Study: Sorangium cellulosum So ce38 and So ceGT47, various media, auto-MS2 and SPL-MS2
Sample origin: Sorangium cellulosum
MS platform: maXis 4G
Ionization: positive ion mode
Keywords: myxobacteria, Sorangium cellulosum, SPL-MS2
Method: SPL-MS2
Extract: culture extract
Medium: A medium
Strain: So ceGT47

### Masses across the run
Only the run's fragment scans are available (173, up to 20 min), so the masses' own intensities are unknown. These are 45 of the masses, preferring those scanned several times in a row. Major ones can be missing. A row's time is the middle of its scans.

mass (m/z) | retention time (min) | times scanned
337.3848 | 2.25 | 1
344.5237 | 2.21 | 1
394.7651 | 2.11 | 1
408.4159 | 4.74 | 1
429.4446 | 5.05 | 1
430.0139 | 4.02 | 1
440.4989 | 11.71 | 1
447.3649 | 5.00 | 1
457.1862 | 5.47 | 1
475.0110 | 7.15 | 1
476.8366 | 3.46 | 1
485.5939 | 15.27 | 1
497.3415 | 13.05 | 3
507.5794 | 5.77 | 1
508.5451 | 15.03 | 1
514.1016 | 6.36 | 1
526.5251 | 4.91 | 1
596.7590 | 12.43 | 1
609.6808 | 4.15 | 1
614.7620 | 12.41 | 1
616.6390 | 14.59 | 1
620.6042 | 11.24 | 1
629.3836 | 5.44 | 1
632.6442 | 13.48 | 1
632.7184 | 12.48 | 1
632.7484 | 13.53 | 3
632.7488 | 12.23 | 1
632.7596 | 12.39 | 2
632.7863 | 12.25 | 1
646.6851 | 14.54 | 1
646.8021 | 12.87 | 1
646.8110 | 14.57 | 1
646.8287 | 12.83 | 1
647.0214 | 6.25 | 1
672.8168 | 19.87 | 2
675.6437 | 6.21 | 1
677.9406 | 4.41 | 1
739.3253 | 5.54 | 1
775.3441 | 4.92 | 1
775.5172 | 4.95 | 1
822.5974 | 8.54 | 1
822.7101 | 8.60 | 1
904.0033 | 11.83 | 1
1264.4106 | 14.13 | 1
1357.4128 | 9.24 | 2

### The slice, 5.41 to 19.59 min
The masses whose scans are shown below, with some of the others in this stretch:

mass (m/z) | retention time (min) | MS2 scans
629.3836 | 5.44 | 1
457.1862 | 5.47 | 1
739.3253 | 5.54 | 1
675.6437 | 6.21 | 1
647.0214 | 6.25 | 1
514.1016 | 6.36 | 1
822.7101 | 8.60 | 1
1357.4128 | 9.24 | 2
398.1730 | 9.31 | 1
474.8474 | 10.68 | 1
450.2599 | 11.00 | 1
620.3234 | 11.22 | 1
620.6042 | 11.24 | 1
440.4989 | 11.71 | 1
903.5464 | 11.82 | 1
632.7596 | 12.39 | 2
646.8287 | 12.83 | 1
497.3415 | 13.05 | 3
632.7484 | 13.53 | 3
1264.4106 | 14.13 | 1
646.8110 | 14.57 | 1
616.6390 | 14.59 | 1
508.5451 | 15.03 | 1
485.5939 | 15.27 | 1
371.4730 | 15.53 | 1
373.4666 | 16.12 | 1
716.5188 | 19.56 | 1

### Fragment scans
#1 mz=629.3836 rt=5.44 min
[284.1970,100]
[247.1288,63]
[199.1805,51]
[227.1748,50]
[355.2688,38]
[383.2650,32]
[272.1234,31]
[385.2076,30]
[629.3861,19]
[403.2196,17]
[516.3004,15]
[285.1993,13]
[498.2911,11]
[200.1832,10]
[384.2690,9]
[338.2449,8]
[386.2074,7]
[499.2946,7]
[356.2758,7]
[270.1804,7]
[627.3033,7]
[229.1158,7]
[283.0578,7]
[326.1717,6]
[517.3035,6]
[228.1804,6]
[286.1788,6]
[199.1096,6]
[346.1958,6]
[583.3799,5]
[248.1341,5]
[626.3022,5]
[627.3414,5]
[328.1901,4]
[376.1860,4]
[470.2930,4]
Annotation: Tentative composition C29H53N6O9+. Estimated probability 0.80.
Annotated peaks:
  199.1805 C11H23N2O+
  227.1748 C12H23N2O2+
  229.1158 C5H17N4O6+
  270.1804 C13H24N3O3+
  272.1234 C11H18N3O5+
  284.1970 C14H26N3O3+
  286.1788 C18H24NO2+
  326.1717 C15H24N3O5+
  328.1901 C20H26NO3+
  338.2449 C18H32N3O3+
  346.1958 C15H28N3O6+
  385.2076 C17H29N4O6+
  403.2196 C17H31N4O7+
  498.2911 C23H40N5O7+
  499.2946 C27H39N4O5+
  516.3004 C23H42N5O8+
  583.3799 C28H51N6O7+
  629.3861 C29H53N6O9+ precursor

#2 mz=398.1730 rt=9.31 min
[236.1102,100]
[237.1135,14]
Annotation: Best structure, with high confidence: CCCCCCCc1nc(CCC(=O)N=CC(=O)NC(CO)C(=O)O)cs1 (C18H27N3O5S, [M+H]+). Estimated probability 0.93. Likely class: Carboxylic acids and derivatives. A better scan would help confirm this.
Chance of each structure for C18H27N3O5S [M+H]+:
  CCCCCCCc1nc(CCC(=O)N=CC(=O)NC(CO)C(=O)O)cs1 0.93
  something else 0.07
Annotated peaks:
  236.1102 C13H18NOS+

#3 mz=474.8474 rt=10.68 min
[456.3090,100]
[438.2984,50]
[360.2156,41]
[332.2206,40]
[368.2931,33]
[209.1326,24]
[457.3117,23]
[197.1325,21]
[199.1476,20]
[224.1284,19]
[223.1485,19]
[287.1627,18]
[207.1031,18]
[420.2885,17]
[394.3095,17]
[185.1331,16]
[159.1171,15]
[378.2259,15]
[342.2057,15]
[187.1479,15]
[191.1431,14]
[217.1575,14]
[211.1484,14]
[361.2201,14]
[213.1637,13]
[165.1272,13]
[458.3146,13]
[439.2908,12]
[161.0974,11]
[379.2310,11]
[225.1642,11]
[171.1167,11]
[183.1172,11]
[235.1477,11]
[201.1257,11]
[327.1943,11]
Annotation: Low-mass fragments fit 171.1167 C13H15+, 159.1171 C12H15+.

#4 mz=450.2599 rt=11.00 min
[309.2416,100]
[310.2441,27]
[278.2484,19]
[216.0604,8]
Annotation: A weak lead: LPE 16:2, C21H40NO7P, [M+H]+. Estimated probability 0.51.
Annotated peaks:
  278.2484 C18H32NO+
  309.2416 C19H33O3+

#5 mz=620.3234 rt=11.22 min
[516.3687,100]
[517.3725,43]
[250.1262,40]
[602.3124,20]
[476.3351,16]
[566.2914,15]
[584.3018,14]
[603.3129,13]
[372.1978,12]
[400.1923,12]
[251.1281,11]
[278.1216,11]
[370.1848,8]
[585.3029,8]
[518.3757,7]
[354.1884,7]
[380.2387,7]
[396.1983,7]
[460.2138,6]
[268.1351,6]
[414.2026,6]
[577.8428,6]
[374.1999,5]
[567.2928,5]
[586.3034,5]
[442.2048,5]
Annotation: Neutral losses: H2O to 602.3124, 2 H2O to 584.3018, 3 H2O to 566.2914.

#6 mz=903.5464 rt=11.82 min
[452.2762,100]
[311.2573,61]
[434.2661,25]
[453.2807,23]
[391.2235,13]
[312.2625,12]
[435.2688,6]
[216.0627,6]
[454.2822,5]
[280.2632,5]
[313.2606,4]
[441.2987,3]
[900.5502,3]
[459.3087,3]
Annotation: Tentative composition C42H85N2O14P2+. Estimated probability 0.82. Likely class: Glycerophospholipids.
Annotated peaks:
  216.0627 C5H15NO6P+
  280.2632 C18H34NO+
  311.2573 C19H35O3+

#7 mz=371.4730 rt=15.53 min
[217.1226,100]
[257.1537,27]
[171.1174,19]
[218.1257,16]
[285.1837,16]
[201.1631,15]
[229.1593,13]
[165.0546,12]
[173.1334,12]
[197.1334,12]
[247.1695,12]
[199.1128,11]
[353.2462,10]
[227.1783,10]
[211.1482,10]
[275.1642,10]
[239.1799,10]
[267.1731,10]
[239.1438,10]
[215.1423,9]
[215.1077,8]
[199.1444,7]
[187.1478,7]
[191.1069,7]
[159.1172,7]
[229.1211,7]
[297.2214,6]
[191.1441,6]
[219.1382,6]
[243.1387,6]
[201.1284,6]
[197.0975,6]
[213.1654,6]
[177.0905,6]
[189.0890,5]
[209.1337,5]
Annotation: Low-mass fragments fit 171.1174 C13H15+, 159.1172 C12H15+.

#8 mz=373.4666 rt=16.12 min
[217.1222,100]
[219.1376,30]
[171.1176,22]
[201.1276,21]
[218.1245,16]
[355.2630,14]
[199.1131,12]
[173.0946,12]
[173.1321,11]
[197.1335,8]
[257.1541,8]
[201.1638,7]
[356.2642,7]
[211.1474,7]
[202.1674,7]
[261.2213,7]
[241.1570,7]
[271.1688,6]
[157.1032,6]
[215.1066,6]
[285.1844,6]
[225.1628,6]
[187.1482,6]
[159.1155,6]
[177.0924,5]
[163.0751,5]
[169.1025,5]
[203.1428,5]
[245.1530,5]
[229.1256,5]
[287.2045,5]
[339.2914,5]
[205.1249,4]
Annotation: Low-mass fragments fit 173.1321 C13H17+, 171.1176 C13H15+.

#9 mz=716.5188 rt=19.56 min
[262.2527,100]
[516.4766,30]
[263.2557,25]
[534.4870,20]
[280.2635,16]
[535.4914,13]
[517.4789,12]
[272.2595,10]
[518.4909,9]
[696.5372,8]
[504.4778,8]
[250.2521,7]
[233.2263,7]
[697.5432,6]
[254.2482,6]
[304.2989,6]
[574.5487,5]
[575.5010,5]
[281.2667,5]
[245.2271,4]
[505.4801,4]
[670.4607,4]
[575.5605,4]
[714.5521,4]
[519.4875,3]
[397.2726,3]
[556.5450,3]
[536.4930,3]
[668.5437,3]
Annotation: C39H75NO8P+; most likely C39H74NO8P as [M+H]+. No structure assigned. Estimated probability 0.88. Likely class: Glycerophospholipids.
Annotated peaks:
  233.2263 C17H29+
  245.2271 C18H29+
  250.2521 C17H32N+
  254.2482 C16H32NO+
  262.2527 C18H32N+
  272.2595 C16H34NO2+
  280.2635 C18H34NO+
  304.2989 C21H38N+
  504.4778 C33H62NO2+
  516.4766 C34H62NO2+
  518.4909 C34H64NO2+
  534.4870 C34H64NO3+
  575.5010 C37H67O4+

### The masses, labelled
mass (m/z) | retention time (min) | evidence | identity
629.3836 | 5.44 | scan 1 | tentatively C29H53N6O9+
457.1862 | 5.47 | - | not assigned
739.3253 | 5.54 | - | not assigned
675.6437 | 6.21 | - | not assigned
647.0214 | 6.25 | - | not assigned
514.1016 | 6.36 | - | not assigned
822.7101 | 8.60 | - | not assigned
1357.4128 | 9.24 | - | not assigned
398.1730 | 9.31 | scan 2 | likely CCCCCCCc1nc(CCC(=O)N=CC(=O)NC(CO)C(=O)O)cs1, C18H27N3O5S [M+H]+
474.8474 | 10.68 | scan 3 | not assigned
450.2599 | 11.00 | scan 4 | tentatively LPE 16:2, C21H40NO7P [M+H]+
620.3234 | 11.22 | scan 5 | not assigned
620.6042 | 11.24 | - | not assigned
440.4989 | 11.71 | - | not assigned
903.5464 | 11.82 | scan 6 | tentatively C42H85N2O14P2+
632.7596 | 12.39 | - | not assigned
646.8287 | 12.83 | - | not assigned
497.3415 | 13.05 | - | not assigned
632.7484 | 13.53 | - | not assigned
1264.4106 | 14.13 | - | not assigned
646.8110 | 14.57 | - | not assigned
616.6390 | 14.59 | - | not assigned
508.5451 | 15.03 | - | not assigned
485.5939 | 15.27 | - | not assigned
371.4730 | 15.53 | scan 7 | not assigned
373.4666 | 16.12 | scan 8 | not assigned
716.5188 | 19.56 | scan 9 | probably C39H74NO8P [M+H]+